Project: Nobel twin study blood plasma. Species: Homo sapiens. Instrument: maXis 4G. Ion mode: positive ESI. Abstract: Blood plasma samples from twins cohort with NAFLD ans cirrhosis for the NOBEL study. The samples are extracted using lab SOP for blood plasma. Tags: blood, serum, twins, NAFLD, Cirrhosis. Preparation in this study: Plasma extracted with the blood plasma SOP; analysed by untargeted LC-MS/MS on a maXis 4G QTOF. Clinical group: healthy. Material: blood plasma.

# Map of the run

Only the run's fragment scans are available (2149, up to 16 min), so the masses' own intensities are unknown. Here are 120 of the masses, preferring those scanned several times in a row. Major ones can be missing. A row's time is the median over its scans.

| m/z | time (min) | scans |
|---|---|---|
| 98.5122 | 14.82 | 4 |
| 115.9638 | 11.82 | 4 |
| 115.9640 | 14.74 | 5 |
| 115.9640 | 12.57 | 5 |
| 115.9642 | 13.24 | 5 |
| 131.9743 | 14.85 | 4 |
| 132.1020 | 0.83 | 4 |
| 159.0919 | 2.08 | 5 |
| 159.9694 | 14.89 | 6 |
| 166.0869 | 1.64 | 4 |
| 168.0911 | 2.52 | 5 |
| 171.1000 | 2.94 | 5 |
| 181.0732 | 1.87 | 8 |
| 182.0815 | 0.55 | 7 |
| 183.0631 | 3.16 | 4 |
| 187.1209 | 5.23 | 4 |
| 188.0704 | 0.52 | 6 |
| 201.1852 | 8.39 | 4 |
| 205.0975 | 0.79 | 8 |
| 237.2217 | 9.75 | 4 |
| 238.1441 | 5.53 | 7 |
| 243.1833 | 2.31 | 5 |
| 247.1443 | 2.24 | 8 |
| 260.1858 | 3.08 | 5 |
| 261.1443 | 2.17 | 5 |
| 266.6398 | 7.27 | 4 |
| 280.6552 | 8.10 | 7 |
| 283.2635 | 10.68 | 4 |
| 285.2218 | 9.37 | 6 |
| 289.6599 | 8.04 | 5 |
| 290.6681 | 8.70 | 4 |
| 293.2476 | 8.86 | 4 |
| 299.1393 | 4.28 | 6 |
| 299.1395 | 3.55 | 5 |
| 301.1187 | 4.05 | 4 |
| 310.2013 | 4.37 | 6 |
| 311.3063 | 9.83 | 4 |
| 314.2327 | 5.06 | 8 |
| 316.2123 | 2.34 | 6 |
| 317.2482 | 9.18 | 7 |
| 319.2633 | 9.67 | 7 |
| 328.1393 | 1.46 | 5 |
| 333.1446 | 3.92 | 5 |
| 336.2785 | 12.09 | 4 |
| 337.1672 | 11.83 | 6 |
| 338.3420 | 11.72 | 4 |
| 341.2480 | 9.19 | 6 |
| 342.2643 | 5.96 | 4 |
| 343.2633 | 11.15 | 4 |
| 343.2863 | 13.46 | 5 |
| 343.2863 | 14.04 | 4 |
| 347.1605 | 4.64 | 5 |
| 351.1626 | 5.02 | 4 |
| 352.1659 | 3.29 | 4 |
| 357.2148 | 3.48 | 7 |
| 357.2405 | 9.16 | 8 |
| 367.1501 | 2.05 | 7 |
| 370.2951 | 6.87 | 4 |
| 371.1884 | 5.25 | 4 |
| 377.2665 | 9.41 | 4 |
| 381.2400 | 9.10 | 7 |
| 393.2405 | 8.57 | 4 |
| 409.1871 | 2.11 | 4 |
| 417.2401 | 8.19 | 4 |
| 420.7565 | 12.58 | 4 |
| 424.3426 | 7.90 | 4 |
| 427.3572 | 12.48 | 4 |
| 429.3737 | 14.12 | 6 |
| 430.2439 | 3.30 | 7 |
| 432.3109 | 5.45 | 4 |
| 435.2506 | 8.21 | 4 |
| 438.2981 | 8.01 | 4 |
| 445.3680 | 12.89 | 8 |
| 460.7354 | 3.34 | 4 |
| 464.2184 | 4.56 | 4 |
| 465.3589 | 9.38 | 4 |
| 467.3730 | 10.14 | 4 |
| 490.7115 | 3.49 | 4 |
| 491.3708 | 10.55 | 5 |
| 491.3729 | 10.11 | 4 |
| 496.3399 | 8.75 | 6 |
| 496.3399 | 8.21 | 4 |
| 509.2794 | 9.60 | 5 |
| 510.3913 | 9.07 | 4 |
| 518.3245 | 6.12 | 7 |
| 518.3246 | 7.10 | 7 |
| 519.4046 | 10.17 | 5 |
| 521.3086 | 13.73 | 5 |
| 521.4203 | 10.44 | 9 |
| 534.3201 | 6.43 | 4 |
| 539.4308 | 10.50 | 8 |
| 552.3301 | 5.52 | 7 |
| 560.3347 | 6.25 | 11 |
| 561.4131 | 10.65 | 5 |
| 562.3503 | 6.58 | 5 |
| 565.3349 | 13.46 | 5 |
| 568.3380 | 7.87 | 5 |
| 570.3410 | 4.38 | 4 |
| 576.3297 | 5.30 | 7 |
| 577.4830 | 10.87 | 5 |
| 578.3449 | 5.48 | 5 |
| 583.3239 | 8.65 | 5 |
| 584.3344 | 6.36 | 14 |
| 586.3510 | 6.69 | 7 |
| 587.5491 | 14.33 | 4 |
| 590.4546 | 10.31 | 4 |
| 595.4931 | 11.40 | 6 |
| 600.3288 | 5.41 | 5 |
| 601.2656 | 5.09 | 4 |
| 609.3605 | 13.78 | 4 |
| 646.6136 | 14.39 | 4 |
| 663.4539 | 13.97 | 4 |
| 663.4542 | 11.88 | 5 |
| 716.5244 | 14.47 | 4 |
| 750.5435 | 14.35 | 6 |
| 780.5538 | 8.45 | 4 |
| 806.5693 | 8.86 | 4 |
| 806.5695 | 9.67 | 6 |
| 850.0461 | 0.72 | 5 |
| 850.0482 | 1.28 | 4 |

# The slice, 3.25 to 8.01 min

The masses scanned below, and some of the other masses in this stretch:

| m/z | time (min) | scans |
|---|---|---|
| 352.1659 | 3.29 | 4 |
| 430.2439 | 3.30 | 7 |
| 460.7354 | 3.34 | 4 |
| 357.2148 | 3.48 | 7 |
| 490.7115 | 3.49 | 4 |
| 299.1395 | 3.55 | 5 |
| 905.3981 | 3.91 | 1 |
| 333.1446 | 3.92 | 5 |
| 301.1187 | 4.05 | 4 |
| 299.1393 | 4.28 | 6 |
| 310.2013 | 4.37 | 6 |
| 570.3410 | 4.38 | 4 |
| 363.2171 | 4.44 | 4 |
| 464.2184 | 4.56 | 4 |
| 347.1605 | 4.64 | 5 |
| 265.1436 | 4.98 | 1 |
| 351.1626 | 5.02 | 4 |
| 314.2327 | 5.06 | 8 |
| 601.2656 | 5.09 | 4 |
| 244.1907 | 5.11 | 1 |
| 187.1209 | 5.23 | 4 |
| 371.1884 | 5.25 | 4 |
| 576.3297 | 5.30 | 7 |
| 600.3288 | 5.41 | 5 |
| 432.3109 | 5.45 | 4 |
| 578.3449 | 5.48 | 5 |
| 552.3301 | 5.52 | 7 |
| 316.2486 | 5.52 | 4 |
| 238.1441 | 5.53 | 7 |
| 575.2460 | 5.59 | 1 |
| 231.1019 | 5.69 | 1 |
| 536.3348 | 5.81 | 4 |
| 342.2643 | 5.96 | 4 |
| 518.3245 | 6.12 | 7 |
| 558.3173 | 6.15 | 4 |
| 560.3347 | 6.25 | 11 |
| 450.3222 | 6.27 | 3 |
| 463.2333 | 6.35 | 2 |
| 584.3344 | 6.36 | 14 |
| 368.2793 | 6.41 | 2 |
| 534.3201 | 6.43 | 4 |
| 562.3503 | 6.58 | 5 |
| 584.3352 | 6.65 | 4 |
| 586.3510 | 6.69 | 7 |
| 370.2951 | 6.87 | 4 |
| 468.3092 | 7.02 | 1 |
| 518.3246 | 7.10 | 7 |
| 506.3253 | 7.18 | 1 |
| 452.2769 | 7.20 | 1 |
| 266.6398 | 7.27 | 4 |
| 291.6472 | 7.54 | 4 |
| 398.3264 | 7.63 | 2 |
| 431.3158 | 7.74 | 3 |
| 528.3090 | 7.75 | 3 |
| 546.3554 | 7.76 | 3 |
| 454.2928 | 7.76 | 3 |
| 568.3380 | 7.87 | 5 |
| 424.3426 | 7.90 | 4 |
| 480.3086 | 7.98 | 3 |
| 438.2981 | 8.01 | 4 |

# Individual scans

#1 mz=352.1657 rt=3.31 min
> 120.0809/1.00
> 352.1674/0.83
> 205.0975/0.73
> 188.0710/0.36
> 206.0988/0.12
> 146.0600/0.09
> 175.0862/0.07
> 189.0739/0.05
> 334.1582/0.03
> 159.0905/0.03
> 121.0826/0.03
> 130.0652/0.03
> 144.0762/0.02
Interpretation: [M+H]+ of H-phe-trp-oh (C20H21N3O3); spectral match. NC(Cc1ccccc1)C(=O)NC(Cc1c[nH]c2ccccc12)C(=O)O No standard was run, so an isomer is possible.
Annotated peaks: 120.0809 C8H10N+ phenylalanine immonium; 130.0652 C9H8N+ indolylmethyl (quinolinium); 146.0600 C9H8NO+; 175.0862 C10H11N2O+; 188.0710 C11H10NO2+ (piece *C(Cc1c[nH]c2ccccc12)C(=O)O); 205.0975 C11H13N2O2+ (piece *NC(Cc1c[nH]c2ccccc12)C(=O)O); 352.1674 precursor

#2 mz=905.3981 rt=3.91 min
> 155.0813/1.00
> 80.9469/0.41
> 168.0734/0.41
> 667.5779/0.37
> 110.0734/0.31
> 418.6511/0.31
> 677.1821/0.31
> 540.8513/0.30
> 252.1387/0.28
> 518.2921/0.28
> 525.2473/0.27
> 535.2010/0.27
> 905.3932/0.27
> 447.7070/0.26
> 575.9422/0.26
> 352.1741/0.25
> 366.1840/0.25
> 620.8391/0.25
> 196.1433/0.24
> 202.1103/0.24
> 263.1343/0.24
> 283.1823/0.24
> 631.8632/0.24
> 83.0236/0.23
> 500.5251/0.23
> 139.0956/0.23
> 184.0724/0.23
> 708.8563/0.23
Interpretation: Fragments with one fitting formula: 155.0813 C7H11N2O2+, 83.0236 C3H3N2O+.

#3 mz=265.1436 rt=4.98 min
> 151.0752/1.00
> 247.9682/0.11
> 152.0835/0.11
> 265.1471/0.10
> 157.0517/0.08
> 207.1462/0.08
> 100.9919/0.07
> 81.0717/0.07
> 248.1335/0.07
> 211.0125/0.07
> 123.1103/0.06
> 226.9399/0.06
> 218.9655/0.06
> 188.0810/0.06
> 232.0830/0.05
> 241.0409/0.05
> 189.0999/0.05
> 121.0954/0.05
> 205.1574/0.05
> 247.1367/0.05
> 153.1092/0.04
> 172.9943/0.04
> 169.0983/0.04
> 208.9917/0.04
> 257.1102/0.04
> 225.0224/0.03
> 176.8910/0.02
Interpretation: Ion C15H21O4+, likely [M+H]+ of C15H20O4; structure open. Estimated probability 0.95.
Annotated peaks: 151.0752 C9H11O2+; 152.0835 C9H12O2+•

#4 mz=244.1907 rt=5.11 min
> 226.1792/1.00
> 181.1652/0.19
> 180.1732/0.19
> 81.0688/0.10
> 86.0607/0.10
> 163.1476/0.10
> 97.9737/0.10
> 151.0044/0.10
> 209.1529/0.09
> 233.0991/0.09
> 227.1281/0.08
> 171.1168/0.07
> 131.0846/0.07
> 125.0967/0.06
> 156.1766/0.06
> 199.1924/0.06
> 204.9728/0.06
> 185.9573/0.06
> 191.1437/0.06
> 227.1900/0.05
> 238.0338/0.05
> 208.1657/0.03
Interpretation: Ion C13H26NO3+, likely [M+H]+ of C13H25NO3; structure open. Estimated probability 0.93.
Annotated peaks: 86.0607 C4H8NO+; 125.0967 C8H13O+; 131.0846 C10H11+; 163.1476 C12H19+; 191.1437 C13H19O+ loss of 2 H2O + NH3; 209.1529 C13H21O2+ loss of H2O + NH3; 226.1792 C13H24NO2+ loss of H2O
Chance of each structure for C13H25NO3 [M+H]+: N-Undecanoylglycine, CCCCCCCCCCC(=O)NCC(=O)O, p=22%; other, p=78%

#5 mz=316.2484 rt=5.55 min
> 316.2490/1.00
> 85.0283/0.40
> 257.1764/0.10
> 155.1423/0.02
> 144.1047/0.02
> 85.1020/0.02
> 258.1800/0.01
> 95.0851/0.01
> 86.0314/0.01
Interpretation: Ion formula C17H34NO4+; adduct and structure open. Estimated probability 1.00.
Annotated peaks: 85.0283 C4H5O2+; 155.1423 C10H19O+; 316.2490 precursor

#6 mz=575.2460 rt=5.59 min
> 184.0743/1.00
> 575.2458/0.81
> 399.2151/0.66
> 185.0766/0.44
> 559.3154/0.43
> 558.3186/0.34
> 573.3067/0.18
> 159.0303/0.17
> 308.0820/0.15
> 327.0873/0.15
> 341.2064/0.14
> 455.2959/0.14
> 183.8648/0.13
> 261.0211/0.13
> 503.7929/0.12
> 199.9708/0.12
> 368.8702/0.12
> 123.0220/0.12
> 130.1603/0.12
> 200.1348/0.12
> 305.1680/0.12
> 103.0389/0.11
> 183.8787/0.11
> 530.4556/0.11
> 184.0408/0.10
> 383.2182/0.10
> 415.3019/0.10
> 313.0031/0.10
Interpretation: Precursor loses C6H8O6 to 399.2151. Fragments with one fitting formula: 103.0389 C4H7O3+.

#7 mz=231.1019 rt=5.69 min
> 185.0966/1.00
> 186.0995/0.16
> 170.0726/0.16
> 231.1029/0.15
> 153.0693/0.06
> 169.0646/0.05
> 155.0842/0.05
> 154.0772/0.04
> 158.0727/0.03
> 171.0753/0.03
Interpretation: Ion formula C14H15O3+; adduct and structure open. Estimated probability 1.00.
Annotated peaks: 153.0693 C12H9+ loss of C2H6O3; 169.0646 C12H9O+ loss of C2H6O2; 170.0726 C12H10O+•; 185.0966 C13H13O+ loss of CH2O2; 231.1029 precursor

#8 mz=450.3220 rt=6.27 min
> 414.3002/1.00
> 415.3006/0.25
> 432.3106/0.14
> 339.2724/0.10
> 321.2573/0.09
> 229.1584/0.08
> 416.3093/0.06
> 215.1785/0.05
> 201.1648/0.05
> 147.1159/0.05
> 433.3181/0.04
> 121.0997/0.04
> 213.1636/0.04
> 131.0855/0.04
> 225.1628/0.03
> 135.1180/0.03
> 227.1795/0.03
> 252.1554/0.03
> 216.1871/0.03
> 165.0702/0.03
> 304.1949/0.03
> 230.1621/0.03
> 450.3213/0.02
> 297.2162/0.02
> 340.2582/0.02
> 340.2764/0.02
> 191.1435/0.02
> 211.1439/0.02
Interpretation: Glycoursodeoxycholic acid, CC(CCC(=O)NCC(=O)O)C1CCC2C3C(O)CC4CC(O)CCC4(C)C3CCC12C or a close isomer (C26H43NO5, [M+H]+). Estimated probability 0.95.
Annotated peaks: 147.1159 C11H15+; 215.1785 C16H23+; 229.1584 C16H21O+; 321.2573 C24H33+; 414.3002 C26H40NO3+ loss of 2 H2O; 432.3106 C26H42NO4+ loss of H2O; 450.3213 precursor

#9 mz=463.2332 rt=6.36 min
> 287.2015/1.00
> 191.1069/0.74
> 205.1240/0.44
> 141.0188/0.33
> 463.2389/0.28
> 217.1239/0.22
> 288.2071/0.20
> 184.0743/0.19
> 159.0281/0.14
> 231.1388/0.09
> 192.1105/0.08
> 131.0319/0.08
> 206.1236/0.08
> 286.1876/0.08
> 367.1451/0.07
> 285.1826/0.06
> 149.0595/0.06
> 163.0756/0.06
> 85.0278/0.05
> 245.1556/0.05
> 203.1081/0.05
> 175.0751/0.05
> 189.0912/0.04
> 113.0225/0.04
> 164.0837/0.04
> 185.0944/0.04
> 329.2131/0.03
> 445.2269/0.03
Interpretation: Ion formula C25H35O8+; adduct and structure open. Estimated probability 0.97.
Annotated peaks: 85.0278 C4H5O2+; 141.0188 C6H5O4+; 149.0595 C9H9O2+; 159.0281 C6H7O5+; 163.0756 C10H11O2+; 175.0751 C11H11O2+; 189.0912 C12H13O2+; 191.1069 C12H15O2+; 231.1388 C15H19O2+; 287.2015 C19H27O2+

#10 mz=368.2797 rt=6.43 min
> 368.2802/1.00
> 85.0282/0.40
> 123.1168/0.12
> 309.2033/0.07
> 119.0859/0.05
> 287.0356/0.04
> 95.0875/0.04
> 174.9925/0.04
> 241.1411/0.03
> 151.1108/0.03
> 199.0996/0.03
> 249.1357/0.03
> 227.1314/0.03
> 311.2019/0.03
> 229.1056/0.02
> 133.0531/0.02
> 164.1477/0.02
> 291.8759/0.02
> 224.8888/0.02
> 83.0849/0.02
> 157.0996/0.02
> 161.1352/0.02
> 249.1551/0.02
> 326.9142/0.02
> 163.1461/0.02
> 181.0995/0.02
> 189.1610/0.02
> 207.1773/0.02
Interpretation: Ion formula C21H38NO4+; adduct and structure open. Estimated probability 0.95.
Annotated peaks: 83.0849 C6H11+; 85.0282 C4H5O2+; 119.0859 C9H11+; 123.1168 C9H15+; 151.1108 C10H15O+; 368.2802 precursor

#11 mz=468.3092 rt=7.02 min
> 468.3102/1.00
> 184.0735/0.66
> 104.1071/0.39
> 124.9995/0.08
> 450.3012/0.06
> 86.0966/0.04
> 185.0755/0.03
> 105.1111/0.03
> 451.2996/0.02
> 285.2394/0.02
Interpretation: Fragments are those of a lysophosphatidylcholine. Mass fits LPC 14:0, C22H46NO7P, as [M+H]+. Branching and the place of the chain on the backbone are not determined.
Annotated peaks: 86.0966 C5H12N+; 104.1071 C5H14NO+; 124.9995 C2H6O4P+; 184.0735 C5H15NO4P+; 468.3102 precursor

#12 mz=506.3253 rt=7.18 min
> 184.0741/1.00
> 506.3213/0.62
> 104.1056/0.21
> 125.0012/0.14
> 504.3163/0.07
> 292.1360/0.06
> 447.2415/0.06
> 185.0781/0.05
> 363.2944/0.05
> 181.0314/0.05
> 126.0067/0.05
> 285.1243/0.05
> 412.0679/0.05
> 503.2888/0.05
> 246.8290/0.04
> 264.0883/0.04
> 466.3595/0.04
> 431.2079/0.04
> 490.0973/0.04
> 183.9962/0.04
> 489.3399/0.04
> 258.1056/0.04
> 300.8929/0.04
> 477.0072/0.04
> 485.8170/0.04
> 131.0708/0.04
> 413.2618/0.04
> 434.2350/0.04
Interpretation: lysophosphatidylcholine; LPC 17:2; C25H48NO7P; [M+H]+. Double-bond position and branching are not determined.
Annotated peaks: 184.0741 C5H15NO4P+

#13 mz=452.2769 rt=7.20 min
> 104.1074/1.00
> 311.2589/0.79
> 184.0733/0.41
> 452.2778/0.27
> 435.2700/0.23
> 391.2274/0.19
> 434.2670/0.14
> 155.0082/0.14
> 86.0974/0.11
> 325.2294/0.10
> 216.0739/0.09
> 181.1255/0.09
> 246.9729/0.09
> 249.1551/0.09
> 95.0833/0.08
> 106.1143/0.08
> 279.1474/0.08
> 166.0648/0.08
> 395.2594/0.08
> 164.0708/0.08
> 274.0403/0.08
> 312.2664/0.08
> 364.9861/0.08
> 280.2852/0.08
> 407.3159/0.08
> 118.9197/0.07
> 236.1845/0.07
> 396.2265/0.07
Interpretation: Ion formula C21H43NO7P+; adduct and structure open. Estimated probability 0.98. Class: Glycerophospholipids.
Annotated peaks: 86.0974 C5H12N+; 104.1074 C5H14NO+; 164.0708 C9H10NO2+; 166.0648 C12H8N+; 184.0733 C5H15NO4P+; 311.2589 C19H35O3+; 434.2670 C21H41NO6P+ loss of H2O; 452.2778 precursor

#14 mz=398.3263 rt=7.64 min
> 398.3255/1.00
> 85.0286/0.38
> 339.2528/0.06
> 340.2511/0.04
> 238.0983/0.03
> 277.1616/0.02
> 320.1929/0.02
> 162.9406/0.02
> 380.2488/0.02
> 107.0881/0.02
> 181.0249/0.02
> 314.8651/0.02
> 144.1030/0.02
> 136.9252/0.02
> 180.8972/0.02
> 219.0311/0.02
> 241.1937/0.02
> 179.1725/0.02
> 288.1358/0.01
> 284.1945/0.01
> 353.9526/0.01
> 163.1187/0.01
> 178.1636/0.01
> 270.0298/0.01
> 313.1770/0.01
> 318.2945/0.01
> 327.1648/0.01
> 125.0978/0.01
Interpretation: Level 3: CAR 16:1 | C23H43NO4 | [M+H]+. The chain is known only by its carbons and double bonds.
Annotated peaks: 85.0286 C4H5O2+; 339.2528 C20H35O4+ loss of C3H9N; 398.3255 precursor

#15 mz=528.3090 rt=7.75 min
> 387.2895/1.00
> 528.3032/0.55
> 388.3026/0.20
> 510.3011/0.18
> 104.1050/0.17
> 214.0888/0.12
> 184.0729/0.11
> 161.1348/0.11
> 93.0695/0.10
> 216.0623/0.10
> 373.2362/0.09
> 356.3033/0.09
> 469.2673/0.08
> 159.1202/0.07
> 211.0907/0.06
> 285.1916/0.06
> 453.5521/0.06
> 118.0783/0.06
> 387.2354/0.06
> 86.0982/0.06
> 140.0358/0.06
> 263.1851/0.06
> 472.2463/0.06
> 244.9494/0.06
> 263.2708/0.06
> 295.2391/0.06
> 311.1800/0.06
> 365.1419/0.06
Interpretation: Formula only (level 4): ion C27H47NO7P+; adduct uncertain.
Annotated peaks: 93.0695 C7H9+; 184.0729 C5H15NO4P+; 216.0623 C5H15NO6P+; 295.2391 C15H36O3P+; 373.2362 C23H33O4+; 387.2895 C25H39O3+; 472.2463 C23H39NO7P+ loss of C4H8; 528.3032 precursor

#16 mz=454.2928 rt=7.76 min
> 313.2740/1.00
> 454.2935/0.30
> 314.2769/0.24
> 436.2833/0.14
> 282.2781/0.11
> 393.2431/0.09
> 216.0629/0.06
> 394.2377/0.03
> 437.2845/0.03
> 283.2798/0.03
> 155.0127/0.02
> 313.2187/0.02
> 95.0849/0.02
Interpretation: lysophosphatidylethanolamine; LPE 16:0; C21H44NO7P; [M+H]+. Branching and the place of the chain on the backbone are not determined.
Annotated peaks: 216.0629 C5H15NO6P+; 313.2740 C19H37O3+; 436.2833 C21H43NO6P+ loss of H2O; 454.2935 precursor

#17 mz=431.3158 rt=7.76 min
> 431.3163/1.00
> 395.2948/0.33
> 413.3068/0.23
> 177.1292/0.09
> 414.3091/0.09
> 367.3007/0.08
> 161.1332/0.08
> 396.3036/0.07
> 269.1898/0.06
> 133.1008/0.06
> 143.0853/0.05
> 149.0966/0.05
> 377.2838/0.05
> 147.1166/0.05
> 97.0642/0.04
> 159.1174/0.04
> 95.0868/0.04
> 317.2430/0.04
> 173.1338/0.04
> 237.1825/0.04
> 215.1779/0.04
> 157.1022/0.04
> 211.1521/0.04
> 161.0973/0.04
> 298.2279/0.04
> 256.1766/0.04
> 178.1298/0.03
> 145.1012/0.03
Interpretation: CC(CCCC(C)C1CCC2C3C(O)CC4=CC(=O)CCC4(C)C3CCC12C)C(=O)O or a close isomer (C27H42O4, [M+H]+). Estimated probability 0.91. Class: Steroids and steroid derivatives.
Annotated peaks: 97.0642 C6H9O+; 133.1008 C10H13+; 143.0853 C11H11+; 145.1012 C11H13+; 147.1166 C11H15+; 149.0966 C10H13O+; 157.1022 C12H13+; 159.1174 C12H15+; 161.1332 C12H17+; 269.1898 C19H25O+; 367.3007 C26H39O+ loss of CH2O2 + H2O; 377.2838 C27H37O+ loss of 3 H2O; 395.2948 C27H39O2+ loss of 2 H2O; 431.3163 precursor
Chance of each structure for C27H42O4 [M+H]+: CC(CCCC(C)C1CCC2C3C(O)CC4=CC(=O)CCC4(C)C3CCC12C)C(=O)O, p=47%; other, p=53%

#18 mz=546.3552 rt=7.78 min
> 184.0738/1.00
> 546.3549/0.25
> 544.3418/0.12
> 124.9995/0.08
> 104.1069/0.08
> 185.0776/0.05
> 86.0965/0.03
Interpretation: Lipid: LPC 20:3 (C28H52NO7P, [M+H]+). Double-bond position and branching are not determined.
Annotated peaks: 104.1069 C5H14NO+; 124.9995 C2H6O4P+; 184.0738 C5H15NO4P+; 546.3549 precursor

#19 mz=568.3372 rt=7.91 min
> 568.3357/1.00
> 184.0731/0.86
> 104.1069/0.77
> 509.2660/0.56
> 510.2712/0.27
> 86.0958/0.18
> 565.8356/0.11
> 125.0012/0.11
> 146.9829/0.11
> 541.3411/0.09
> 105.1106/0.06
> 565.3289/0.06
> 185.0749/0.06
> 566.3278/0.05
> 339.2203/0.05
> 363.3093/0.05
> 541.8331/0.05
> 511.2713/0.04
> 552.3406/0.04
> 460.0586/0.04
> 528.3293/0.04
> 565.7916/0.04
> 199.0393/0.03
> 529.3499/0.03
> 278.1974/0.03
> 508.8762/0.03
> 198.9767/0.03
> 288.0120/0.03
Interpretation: Ion formula C28H52NNaO7P+; adduct and structure open. Estimated probability 0.92. Class: Glycerophospholipids.
Annotated peaks: 86.0958 C5H12N+; 104.1069 C5H14NO+; 568.3357 precursor

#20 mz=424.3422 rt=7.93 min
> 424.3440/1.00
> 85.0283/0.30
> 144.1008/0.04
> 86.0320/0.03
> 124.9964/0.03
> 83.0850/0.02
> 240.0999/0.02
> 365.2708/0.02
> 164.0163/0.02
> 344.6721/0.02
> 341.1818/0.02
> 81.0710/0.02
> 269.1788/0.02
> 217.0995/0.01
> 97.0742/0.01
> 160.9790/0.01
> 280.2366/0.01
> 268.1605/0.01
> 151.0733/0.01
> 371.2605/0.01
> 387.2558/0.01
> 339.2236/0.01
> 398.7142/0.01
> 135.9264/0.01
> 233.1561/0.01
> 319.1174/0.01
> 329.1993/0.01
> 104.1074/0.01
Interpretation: [M+H]+ of CAR 18:2, C25H45NO4 (rule-based lipid annotation). The chain is known only by its carbons and double bonds.
Annotated peaks: 83.0850 C6H11+; 85.0283 C4H5O2+; 424.3440 precursor

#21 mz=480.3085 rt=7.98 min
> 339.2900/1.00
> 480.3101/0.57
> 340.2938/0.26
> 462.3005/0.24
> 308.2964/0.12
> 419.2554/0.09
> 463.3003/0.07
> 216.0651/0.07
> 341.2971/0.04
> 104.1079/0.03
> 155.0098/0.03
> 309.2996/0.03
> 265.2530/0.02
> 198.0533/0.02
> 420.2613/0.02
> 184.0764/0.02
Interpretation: Fragments are those of a lysophosphatidylethanolamine. Mass fits LPE 18:1, C23H46NO7P, as [M+H]+. The chain is known only by its carbons and double bonds.
Annotated peaks: 339.2900 C21H39O3+; 419.2554 C21H40O6P+ loss of C2H7NO; 480.3101 precursor

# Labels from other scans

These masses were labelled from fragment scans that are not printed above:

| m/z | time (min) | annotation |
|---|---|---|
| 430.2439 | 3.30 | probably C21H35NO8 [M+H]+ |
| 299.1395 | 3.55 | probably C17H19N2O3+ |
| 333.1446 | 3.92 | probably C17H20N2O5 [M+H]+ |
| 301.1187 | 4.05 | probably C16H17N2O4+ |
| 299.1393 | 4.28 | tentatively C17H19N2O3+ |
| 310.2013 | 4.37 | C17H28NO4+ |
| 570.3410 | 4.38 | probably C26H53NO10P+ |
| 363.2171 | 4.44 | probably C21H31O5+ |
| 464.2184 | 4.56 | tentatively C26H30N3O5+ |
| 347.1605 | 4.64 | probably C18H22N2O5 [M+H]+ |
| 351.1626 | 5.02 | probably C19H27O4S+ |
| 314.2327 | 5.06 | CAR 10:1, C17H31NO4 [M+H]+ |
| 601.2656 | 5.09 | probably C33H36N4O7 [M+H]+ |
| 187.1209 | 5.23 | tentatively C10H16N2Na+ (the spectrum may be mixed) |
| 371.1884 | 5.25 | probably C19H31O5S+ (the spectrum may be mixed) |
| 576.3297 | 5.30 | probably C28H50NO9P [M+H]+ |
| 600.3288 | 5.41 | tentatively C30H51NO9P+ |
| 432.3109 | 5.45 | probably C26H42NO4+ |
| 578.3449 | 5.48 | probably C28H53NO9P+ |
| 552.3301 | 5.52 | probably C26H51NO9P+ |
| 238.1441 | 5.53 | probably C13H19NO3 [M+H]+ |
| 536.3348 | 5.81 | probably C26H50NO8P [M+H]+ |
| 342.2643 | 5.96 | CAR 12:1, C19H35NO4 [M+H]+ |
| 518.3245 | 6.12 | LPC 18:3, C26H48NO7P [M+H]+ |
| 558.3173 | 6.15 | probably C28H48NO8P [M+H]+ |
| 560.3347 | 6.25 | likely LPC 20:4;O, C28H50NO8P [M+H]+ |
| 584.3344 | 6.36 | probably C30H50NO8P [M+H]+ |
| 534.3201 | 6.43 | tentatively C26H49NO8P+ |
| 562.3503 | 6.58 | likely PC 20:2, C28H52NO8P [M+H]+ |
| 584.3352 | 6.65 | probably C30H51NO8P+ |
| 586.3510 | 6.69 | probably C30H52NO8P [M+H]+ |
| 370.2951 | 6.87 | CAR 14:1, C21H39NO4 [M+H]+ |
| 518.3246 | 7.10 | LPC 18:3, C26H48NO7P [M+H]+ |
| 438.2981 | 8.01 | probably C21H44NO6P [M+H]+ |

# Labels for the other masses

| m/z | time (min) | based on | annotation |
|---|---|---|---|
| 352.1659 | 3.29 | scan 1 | putatively H-phe-trp-oh, C20H21N3O3 [M+H]+ |
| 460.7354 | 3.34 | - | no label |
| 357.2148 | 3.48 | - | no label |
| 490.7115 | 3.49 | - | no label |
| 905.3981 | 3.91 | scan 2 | no label |
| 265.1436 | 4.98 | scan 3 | probably C15H20O4 [M+H]+ |
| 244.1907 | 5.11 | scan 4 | probably C13H25NO3 [M+H]+ |
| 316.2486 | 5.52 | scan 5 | C17H34NO4+ |
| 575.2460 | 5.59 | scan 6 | no label |
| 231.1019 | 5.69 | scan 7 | C14H15O3+ |
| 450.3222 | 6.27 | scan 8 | Glycoursodeoxycholic acid or an isomer, C26H43NO5 [M+H]+ |
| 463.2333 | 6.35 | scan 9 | C25H35O8+ |
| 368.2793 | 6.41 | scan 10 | C21H38NO4+ |
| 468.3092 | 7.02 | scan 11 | LPC 14:0, C22H46NO7P [M+H]+ |
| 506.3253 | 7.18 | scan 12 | LPC 17:2, C25H48NO7P [M+H]+ |
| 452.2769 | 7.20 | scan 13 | C21H43NO7P+ |
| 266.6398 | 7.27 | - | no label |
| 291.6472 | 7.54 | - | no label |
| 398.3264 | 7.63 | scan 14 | CAR 16:1, C23H43NO4 [M+H]+ |
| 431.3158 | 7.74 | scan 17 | CC(CCCC(C)C1CCC2C3C(O)CC4=CC(=O)CCC4(C)C3CCC12C)C(=O)O or an isomer, C27H42O4 [M+H]+ |
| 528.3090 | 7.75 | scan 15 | C27H47NO7P+ |
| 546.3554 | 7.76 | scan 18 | LPC 20:3, C28H52NO7P [M+H]+ |
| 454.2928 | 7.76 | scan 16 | LPE 16:0, C21H44NO7P [M+H]+ |
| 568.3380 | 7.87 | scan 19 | C28H52NNaO7P+ |
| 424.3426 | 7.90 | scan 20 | CAR 18:2, C25H45NO4 [M+H]+ |
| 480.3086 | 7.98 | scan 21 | LPE 18:1, C23H46NO7P [M+H]+ |